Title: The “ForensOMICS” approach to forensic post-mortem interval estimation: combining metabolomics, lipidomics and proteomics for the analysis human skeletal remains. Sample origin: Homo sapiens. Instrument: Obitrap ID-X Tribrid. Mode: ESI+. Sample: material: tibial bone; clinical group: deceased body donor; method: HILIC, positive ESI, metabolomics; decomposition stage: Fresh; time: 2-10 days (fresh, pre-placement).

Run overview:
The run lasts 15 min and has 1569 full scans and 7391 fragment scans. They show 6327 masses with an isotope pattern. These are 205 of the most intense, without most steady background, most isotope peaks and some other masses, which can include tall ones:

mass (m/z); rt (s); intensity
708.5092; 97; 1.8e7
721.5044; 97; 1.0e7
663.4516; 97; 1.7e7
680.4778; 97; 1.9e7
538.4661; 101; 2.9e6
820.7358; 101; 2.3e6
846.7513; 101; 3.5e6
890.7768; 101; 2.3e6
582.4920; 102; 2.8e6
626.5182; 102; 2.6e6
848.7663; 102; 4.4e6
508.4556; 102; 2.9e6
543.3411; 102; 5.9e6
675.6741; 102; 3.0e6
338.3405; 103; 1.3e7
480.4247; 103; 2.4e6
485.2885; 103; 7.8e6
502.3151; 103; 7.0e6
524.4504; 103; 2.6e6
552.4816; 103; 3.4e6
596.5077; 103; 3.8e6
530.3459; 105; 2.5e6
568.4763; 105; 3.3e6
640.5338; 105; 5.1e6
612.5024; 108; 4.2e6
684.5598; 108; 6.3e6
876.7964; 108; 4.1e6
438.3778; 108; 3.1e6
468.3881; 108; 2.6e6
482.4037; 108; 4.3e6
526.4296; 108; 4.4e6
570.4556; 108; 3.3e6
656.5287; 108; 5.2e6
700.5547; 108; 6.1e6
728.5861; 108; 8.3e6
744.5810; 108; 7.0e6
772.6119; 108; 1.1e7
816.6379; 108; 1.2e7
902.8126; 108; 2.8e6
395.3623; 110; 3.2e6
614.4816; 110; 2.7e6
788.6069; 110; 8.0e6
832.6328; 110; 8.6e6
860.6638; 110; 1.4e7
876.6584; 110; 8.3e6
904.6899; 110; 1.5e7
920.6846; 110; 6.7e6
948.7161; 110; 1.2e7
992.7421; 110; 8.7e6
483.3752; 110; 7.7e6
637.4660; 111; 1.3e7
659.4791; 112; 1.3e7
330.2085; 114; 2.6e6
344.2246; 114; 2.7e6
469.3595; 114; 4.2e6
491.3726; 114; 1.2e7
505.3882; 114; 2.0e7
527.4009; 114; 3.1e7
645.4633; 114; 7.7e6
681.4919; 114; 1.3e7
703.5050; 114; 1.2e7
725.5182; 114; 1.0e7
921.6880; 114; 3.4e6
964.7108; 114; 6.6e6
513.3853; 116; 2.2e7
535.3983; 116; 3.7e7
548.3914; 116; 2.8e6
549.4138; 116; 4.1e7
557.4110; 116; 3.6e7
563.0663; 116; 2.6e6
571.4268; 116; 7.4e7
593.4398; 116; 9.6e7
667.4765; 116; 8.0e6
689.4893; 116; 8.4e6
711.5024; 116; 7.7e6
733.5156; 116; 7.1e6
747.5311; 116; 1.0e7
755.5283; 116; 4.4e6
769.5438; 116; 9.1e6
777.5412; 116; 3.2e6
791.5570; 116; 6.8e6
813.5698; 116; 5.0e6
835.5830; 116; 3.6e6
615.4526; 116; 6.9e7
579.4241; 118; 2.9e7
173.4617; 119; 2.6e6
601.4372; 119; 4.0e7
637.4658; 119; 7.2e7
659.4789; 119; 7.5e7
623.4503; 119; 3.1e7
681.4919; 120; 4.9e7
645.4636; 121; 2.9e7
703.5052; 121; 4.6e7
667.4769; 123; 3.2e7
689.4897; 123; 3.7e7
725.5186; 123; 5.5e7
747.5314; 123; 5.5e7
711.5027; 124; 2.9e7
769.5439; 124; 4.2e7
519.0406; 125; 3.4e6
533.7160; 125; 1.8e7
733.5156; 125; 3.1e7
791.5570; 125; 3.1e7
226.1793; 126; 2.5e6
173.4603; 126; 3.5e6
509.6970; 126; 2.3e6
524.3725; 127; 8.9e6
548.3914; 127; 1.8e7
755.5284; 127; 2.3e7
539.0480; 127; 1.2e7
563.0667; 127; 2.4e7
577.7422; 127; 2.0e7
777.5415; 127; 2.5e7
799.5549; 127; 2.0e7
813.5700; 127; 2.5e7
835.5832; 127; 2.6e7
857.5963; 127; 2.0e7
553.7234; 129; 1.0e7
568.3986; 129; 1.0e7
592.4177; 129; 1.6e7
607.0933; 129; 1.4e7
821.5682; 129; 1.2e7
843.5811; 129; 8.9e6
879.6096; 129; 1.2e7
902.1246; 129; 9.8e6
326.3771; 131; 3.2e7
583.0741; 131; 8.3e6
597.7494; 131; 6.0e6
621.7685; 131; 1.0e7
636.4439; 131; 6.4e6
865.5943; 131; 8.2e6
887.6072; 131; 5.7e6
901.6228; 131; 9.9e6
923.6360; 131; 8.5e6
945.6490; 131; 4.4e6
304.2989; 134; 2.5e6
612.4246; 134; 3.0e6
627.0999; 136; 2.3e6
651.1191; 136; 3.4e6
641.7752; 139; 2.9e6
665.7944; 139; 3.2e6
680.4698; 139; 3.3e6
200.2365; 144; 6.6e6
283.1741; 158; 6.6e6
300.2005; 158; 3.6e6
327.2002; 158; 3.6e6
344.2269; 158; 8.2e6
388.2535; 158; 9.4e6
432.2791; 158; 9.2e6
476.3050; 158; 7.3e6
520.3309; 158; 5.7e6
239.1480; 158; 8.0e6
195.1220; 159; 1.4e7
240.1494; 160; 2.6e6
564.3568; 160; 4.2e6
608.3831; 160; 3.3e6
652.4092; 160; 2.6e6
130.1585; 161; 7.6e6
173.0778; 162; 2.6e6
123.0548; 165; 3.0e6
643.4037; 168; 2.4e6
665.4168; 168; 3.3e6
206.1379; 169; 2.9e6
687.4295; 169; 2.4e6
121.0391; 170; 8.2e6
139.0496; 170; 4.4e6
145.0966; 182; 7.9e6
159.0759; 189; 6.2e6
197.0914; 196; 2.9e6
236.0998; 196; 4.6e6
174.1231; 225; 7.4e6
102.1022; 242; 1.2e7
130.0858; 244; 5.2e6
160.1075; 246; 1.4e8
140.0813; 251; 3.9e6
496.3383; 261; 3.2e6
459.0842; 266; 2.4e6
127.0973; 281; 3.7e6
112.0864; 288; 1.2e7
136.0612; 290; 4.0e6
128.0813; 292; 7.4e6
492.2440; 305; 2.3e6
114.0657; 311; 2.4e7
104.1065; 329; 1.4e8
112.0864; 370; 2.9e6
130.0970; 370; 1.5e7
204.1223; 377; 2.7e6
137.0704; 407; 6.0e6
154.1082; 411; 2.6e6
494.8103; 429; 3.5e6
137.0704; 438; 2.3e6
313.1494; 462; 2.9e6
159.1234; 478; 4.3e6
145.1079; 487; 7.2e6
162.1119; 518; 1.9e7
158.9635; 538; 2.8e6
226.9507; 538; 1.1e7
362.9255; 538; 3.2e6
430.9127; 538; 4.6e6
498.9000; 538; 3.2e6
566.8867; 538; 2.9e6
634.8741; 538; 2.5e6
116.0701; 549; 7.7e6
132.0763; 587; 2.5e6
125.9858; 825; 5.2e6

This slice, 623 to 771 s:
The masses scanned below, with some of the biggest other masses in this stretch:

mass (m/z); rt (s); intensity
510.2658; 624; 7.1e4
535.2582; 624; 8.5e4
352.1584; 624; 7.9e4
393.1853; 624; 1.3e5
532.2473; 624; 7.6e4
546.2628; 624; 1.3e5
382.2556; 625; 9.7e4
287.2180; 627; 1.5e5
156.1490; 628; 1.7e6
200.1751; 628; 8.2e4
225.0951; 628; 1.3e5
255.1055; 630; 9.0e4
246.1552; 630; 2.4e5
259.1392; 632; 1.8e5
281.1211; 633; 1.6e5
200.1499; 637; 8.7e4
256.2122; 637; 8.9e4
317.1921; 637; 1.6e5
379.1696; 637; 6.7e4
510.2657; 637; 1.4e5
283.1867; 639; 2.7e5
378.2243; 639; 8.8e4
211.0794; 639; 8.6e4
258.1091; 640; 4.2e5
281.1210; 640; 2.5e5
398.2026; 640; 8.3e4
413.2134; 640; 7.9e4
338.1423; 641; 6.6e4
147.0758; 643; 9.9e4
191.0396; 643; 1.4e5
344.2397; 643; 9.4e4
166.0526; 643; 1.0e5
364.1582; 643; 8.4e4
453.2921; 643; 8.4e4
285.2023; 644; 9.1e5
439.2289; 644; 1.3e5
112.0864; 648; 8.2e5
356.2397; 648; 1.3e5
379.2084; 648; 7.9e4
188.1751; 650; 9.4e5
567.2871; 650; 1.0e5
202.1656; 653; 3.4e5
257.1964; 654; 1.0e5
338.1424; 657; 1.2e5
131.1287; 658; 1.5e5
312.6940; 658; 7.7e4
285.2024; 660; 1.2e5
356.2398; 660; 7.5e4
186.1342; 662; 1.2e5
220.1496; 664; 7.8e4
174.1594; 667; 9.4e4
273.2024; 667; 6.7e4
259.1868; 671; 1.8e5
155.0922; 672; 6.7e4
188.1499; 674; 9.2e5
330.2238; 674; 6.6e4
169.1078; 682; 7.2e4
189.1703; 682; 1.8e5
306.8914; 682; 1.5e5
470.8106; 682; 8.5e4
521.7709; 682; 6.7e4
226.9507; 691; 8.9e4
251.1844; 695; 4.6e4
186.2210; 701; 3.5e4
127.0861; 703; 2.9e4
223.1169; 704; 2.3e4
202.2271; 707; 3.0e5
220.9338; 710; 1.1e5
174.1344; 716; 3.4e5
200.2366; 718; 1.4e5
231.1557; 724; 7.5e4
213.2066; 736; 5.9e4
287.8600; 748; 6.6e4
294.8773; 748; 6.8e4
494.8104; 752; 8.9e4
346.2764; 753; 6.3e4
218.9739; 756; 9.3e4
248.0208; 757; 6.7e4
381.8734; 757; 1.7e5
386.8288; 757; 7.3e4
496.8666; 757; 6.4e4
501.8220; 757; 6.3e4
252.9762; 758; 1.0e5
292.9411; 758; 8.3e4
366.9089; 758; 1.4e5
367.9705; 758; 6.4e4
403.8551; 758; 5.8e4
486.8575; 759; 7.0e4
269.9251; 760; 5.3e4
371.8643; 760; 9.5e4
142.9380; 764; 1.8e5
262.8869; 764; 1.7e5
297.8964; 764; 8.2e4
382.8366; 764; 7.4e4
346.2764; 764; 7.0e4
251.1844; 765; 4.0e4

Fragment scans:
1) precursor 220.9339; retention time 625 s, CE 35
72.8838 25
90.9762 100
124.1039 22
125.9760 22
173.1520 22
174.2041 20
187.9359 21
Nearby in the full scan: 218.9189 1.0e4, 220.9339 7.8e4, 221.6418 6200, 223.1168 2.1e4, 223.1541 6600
Likely inorganic or metal-containing ion.

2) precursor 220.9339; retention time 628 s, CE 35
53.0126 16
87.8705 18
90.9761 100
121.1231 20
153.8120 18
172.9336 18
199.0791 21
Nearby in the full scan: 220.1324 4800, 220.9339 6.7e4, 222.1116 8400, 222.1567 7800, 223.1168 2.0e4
Likely inorganic or metal-containing ion.

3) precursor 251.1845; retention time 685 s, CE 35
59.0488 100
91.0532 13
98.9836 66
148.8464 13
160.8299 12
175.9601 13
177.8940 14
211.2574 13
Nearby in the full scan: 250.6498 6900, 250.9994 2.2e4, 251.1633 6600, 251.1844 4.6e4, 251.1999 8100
The ion is C12H27O5+. This scan alone may not settle the call. Much of the strong signal is not assigned to this ion.

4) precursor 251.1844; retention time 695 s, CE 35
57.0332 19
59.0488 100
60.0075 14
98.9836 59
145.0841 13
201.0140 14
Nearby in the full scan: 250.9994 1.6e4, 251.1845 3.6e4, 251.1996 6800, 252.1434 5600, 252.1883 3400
Ion C12H27O5+, likely [M+H]+ of C12H26O5; structure open.
Candidates for C12H26O5 [M+H]+, with the chance of each: Tetrapropylene glycol, CC(O)COC(C)COC(C)COC(C)CO, p=0.46; 3-[3-[3-(3-hydroxypropoxy)propoxy]propoxy]propan-1-ol, OCCCOCCCOCCCOCCCO, p=0.10; CC(O)COCC(C)OC(C)COCC(C)O, p=0.06; CC(O)COC(C)COCC(C)OCC(C)O, p=0.06; 1-[2-[2-(2-hydroxypropoxy)propoxy]propoxy]propan-2-ol, CC(O)COCC(C)OCC(C)OCC(C)O, p=0.06; none of these, p=0.26
Fragment ions: 57.0332 = C3H5O+; 59.0488 = C3H7O+

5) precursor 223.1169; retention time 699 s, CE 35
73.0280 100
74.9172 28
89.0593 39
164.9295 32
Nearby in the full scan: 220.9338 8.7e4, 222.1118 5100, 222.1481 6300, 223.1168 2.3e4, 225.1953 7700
The ion is C9H19O6+.
Fragment ions: 73.0280 = C3H5O2+; 89.0593 = C4H9O2+

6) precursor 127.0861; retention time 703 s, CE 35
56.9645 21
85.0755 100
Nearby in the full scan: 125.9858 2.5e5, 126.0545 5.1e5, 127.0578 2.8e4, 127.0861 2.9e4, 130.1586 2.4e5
Ion C6H11N2O+, likely [M+H]+ of C6H10N2O; structure open.
Fragment ions: 85.0755 = C4H9N2+ (loss of C2H2O)

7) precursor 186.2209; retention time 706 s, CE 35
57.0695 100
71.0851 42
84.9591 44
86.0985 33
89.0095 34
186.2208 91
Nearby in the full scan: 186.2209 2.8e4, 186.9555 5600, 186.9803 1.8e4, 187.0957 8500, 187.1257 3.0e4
The ion is C12H28N+.
Fragment ions: 57.0695 = C4H9+; 71.0851 = C5H11+; 186.2208 = C12H28N+ precursor

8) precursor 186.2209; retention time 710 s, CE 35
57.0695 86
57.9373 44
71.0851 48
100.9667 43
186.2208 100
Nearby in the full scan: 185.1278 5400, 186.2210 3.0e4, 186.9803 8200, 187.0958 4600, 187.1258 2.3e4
The ion is C12H28N+.
Fragment ions: 57.0695 = C4H9+; 71.0851 = C5H11+; 186.2208 = C12H28N+ precursor

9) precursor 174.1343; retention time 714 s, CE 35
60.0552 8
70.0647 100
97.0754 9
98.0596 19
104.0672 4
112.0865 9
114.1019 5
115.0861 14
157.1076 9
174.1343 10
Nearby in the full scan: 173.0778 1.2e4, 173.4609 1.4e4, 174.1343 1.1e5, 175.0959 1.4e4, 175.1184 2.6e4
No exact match. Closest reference: Arginine, N=C(N)NCCCC(N)C(=O)O ([M+H]+ 175.1190), shifted by -0.9840 (+HN -O). That gives C6H15N5O ([M+H]+). The formula is firmer than the structure.
Fragment ions: 70.0647 = C4H8N+; 97.0754 = C5H9N2+ (loss of CH7N3O); 112.0865 = C5H10N3+ (loss of CH6N2O); 114.1019 = C5H12N3+ (loss of CH4N2O); 115.0861 = C5H11N2O+ (loss of CH5N3); 157.1076 = C6H13N4O+ (loss of NH3); 174.1343 = C6H16N5O+ precursor

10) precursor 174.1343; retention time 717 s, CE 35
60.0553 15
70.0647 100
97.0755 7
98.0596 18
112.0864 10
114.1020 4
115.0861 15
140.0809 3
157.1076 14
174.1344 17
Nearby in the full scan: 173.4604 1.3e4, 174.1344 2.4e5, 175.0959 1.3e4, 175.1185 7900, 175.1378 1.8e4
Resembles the [M+H]+ spectrum of Arginine (N=C(N)NCCCC(N)C(=O)O, m/z 175.1190); the precursor differs by +HN -O. Formula C6H15N5O, [M+H]+. Treat the relationship as a lead only.
Fragment ions: 70.0647 = C4H8N+; 97.0755 = C5H9N2+ (loss of CH7N3O); 112.0864 = C5H10N3+ (loss of CH6N2O); 114.1020 = C5H12N3+ (loss of CH4N2O); 115.0861 = C5H11N2O+ (loss of CH5N3); 157.1076 = C6H13N4O+ (loss of NH3); 174.1344 = C6H16N5O+ precursor

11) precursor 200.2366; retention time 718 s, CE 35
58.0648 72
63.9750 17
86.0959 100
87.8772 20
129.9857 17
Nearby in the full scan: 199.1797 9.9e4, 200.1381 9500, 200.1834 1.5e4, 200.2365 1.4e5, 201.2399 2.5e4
The ion is C13H30N+.
Fragment ions: 58.0648 = C3H8N+; 86.0959 = C5H12N+

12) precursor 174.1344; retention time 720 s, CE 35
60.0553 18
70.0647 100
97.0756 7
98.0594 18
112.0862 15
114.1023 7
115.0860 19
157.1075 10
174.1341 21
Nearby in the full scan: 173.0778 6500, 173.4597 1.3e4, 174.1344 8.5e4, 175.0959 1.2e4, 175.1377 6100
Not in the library, but it fragments like Arginine (N=C(N)NCCCC(N)C(=O)O) offset by -0.9840 = +HN -O. So [M+H]+ of C6H15N5O. Likely change: O replaced by NH (such as acid to amide). The scaffold is a hypothesis.
Fragment ions: 70.0647 = C4H8N+; 97.0756 = C5H9N2+ (loss of CH7N3O); 112.0862 = C5H10N3+ (loss of CH6N2O); 114.1023 = C5H12N3+ (loss of CH4N2O); 115.0860 = C5H11N2O+ (loss of CH5N3); 157.1075 = C6H13N4O+ (loss of NH3); 174.1341 = C6H16N5O+ precursor

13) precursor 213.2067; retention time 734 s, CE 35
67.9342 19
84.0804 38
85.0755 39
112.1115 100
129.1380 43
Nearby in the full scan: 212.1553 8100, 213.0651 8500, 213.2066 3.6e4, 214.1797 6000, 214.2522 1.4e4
The ion is C11H25N4+.
Fragment ions: 84.0804 = C5H10N+; 85.0755 = C4H9N2+; 112.1115 = C7H14N+; 129.1380 = C7H17N2+ (loss of C4H8N2)

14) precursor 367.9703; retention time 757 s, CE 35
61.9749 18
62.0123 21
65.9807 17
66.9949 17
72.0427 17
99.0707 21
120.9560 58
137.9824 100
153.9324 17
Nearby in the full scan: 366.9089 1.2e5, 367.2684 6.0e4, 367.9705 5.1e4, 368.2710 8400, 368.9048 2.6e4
Likely inorganic or metal-containing ion.

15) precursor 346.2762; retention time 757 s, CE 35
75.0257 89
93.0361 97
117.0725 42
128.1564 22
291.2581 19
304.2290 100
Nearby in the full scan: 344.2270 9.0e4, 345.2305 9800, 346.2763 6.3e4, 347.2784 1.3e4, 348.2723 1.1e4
Best formula C19H39NO2S as [M+H]+; not identified further.
Fragment ions: 75.0257 = C3H7S+; 93.0361 = C3H9OS+; 117.0725 = C6H13S+; 304.2290 = C16H34NO2S+ (loss of C3H6)

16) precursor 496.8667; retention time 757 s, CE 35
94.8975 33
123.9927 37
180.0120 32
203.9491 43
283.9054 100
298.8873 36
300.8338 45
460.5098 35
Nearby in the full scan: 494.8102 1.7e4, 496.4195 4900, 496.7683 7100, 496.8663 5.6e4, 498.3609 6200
Likely inorganic or metal-containing ion.

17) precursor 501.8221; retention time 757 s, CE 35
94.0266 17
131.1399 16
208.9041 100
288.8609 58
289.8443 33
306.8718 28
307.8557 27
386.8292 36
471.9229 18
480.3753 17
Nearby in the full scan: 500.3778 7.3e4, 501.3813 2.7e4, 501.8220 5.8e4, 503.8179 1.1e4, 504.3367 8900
Likely inorganic or metal-containing ion.

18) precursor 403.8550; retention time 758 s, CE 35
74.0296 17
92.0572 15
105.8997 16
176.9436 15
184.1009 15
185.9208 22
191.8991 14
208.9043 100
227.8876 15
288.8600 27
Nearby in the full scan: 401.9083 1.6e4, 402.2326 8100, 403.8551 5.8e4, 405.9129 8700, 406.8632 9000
Likely inorganic or metal-containing ion.

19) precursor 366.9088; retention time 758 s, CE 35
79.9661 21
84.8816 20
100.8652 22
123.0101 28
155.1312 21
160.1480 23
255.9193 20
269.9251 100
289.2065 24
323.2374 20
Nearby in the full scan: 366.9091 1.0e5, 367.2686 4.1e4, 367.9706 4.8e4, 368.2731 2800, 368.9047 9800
Likely inorganic or metal-containing ion. This scan alone may not settle the call.

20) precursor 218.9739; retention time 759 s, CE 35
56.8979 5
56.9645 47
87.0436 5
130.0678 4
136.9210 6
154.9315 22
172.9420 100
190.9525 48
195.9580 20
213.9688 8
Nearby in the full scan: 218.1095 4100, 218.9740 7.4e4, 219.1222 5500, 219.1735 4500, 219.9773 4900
Likely inorganic or metal-containing ion.

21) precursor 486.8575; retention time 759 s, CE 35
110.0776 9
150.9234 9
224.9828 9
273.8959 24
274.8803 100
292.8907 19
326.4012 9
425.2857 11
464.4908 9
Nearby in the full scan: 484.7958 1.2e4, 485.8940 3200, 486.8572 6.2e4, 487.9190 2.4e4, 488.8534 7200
Likely inorganic or metal-containing ion.

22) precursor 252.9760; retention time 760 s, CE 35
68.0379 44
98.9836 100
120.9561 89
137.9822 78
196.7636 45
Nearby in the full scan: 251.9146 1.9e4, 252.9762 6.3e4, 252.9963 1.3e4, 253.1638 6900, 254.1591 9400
Likely inorganic or metal-containing ion.

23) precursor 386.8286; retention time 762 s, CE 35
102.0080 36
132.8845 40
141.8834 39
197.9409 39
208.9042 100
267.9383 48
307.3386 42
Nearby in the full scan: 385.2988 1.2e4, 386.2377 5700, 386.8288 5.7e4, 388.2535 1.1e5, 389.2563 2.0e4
Likely inorganic or metal-containing ion.

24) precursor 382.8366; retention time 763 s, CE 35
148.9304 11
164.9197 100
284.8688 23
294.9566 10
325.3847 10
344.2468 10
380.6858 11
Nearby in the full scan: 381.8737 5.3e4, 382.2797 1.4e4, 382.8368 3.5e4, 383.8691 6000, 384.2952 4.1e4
Likely inorganic or metal-containing ion. This scan alone may not settle the call.

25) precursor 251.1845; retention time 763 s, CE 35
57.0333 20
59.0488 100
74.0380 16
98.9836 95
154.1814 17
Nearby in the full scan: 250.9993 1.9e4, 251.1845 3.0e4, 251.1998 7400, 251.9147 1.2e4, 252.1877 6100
[M+H]+ of C12H26O5; best candidate, uncertain: Tetrapropylene glycol, CC(O)COC(C)COC(C)COC(C)CO. Much of the strong signal is not assigned to this ion.

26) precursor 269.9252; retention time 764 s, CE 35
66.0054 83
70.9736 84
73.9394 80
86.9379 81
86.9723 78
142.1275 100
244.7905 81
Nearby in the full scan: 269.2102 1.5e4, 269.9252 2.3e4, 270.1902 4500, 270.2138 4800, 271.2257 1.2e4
Likely inorganic or metal-containing ion.

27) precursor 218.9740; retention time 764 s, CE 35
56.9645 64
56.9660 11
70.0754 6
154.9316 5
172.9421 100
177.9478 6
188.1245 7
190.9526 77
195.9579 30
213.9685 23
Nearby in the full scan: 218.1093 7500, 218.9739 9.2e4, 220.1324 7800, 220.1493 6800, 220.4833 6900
Likely inorganic or metal-containing ion.

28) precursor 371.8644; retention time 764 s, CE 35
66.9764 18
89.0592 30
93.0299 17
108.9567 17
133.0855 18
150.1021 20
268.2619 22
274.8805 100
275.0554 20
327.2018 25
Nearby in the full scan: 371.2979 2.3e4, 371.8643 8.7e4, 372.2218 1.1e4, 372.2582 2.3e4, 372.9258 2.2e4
Not annotated.

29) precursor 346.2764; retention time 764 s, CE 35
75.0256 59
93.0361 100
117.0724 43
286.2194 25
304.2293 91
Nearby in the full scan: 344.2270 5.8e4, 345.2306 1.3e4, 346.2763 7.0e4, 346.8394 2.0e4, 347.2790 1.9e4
Formula candidates: C19H40NO2S+ 0.35. Precursor loses C3H6 to 304.2293.

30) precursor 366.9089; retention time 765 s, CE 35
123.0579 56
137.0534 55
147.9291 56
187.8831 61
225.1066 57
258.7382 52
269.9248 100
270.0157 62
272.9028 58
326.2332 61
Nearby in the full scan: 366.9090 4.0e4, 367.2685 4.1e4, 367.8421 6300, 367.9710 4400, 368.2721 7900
Likely inorganic or metal-containing ion. This scan alone may not settle the call. The spectrum may be mixed.

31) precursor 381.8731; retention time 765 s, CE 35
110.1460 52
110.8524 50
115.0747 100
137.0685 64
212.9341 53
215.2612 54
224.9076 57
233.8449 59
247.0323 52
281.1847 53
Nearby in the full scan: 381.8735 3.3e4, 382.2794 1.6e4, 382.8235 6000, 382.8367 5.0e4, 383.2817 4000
Likely inorganic or metal-containing ion. This scan alone may not settle the call.

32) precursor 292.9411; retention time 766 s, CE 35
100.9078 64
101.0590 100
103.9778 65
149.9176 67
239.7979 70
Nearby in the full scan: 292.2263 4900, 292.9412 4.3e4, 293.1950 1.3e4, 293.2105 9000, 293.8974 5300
Likely inorganic or metal-containing ion.

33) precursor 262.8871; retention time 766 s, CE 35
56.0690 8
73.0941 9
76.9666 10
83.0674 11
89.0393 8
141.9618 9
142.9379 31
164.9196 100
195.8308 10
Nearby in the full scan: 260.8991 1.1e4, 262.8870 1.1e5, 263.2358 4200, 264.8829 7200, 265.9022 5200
Likely inorganic or metal-containing ion.

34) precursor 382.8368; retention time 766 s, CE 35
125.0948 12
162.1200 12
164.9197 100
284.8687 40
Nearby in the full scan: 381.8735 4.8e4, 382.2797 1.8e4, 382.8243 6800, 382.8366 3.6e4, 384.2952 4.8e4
Likely inorganic or metal-containing ion.

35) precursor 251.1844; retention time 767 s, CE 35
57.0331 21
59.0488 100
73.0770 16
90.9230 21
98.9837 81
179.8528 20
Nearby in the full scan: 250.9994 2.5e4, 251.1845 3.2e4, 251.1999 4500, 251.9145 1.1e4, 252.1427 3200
Ion C12H27O5+, likely [M+H]+ of C12H26O5; structure open. Much of the strong signal is not assigned to this ion.

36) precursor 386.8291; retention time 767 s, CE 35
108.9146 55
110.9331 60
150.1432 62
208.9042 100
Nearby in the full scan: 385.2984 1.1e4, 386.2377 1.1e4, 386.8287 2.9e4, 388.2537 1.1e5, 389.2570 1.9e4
Likely inorganic or metal-containing ion.

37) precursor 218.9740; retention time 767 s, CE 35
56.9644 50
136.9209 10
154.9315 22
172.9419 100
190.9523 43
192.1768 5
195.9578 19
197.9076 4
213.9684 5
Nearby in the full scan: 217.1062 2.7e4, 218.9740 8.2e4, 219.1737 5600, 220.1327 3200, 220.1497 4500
Likely inorganic or metal-containing ion.

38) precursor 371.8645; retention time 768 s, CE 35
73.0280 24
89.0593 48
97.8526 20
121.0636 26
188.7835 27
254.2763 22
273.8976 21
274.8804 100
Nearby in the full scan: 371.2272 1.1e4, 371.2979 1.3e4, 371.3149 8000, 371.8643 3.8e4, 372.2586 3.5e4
No confident match or formula. The spectrum may be mixed.

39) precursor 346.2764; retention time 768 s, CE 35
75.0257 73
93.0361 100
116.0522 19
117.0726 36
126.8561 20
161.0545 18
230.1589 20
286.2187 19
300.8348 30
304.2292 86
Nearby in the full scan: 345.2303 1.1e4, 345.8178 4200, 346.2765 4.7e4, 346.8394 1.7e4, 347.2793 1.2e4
Formula candidates: C19H40NO2S+ 0.17. Precursor loses C3H6 to 304.2292.

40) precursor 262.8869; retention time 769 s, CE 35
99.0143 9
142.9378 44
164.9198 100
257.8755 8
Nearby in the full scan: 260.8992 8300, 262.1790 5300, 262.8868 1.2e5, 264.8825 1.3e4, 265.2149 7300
Likely inorganic or metal-containing ion.

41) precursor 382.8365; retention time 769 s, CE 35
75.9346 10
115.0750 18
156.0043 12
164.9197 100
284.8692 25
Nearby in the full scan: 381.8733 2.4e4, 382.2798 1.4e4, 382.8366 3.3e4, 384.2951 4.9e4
Likely inorganic or metal-containing ion. This scan alone may not settle the call.

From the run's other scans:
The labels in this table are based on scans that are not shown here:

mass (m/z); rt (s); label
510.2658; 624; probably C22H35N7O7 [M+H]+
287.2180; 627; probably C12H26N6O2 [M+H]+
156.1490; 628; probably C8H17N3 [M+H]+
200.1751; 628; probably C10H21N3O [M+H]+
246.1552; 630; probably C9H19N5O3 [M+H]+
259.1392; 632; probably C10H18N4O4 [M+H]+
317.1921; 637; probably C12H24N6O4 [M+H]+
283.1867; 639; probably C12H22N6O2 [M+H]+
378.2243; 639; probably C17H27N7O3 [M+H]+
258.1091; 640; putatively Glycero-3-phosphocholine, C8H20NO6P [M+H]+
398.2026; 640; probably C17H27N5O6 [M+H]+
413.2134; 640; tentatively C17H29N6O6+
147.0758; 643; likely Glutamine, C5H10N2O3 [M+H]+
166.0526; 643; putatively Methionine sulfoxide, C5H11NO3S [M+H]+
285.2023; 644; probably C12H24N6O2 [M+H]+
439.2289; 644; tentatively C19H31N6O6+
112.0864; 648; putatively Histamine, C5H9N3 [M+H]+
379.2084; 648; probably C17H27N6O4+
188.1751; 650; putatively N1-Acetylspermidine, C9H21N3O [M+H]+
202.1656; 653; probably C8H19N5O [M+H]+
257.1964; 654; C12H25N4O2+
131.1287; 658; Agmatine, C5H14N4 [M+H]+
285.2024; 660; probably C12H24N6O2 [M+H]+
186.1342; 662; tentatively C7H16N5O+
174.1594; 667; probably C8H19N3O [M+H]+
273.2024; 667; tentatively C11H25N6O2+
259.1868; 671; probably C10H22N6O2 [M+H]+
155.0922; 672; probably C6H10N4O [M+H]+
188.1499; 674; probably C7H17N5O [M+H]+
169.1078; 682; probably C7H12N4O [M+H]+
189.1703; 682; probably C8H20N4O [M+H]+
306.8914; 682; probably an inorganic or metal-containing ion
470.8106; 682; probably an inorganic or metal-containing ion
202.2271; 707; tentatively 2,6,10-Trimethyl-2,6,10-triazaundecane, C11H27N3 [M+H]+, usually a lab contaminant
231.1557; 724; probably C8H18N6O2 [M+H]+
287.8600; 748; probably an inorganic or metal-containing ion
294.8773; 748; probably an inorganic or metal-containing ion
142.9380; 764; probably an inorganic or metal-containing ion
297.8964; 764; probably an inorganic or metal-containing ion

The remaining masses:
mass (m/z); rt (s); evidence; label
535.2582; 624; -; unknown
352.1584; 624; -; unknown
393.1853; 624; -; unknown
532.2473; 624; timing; probably [M+Na]+ of the molecule that gives 510.2658 (C22H35N7O7)
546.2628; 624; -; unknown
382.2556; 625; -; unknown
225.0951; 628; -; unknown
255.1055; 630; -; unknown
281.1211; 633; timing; probably [M+Na]+ of the molecule that gives 259.1392 (C10H18N4O4)
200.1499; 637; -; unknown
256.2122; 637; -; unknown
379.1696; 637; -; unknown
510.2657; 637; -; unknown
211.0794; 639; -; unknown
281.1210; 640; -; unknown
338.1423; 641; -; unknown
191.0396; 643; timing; probably [M+2Na-H]+ of the molecule that gives 147.0758 (likely Glutamine)
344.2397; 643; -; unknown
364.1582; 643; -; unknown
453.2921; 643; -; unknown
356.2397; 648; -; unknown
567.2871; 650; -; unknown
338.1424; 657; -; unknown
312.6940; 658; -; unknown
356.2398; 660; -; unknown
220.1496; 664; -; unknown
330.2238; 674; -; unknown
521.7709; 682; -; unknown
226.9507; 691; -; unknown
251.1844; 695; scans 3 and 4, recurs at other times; probably C12H26O5 [M+H]+ (perhaps background, or a peak's tail)
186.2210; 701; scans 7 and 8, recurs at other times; C12H28N+ (perhaps background, or a peak's tail)
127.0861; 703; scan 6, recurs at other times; probably C6H10N2O [M+H]+ (perhaps background, or a peak's tail)
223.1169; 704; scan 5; C9H19O6+
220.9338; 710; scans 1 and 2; probably an inorganic or metal-containing ion
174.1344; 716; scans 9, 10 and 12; probably C6H15N5O [M+H]+
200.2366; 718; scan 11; C13H30N+
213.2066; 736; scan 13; C11H25N4+
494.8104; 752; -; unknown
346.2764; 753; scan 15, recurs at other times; probably C19H39NO2S [M+H]+ (perhaps background, or a peak's tail)
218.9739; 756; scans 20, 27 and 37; probably an inorganic or metal-containing ion
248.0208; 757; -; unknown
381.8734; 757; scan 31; probably an inorganic or metal-containing ion
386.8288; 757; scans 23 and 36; probably an inorganic or metal-containing ion
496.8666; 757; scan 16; probably an inorganic or metal-containing ion
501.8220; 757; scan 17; probably an inorganic or metal-containing ion
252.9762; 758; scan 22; probably an inorganic or metal-containing ion
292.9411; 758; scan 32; probably an inorganic or metal-containing ion
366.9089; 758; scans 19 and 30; probably an inorganic or metal-containing ion
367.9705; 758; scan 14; probably an inorganic or metal-containing ion
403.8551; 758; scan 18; probably an inorganic or metal-containing ion
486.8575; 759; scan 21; probably an inorganic or metal-containing ion
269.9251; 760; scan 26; probably an inorganic or metal-containing ion
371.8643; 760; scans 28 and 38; unknown
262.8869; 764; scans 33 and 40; probably an inorganic or metal-containing ion
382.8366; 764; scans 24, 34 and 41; probably an inorganic or metal-containing ion
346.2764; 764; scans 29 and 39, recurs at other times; unknown (perhaps background, or a peak's tail)
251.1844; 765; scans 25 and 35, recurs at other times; tentatively Tetrapropylene glycol, C12H26O5 [M+H]+ (the spectrum may be mixed), usually a lab contaminant (perhaps background, or a peak's tail)

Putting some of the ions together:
- At 624 s, 2 masses probably come from one molecule, C22H35N7O7: 510.2658 [M+H]+ and 532.2473 [M+Na]+.
- At 632 s, 2 masses probably come from one molecule, C10H18N4O4: 259.1392 [M+H]+ and 281.1211 [M+Na]+.
- At 643 s, 2 masses probably come from one molecule, likely Glutamine (C5H10N2O3): 147.0758 [M+H]+ and 191.0396 [M+2Na-H]+.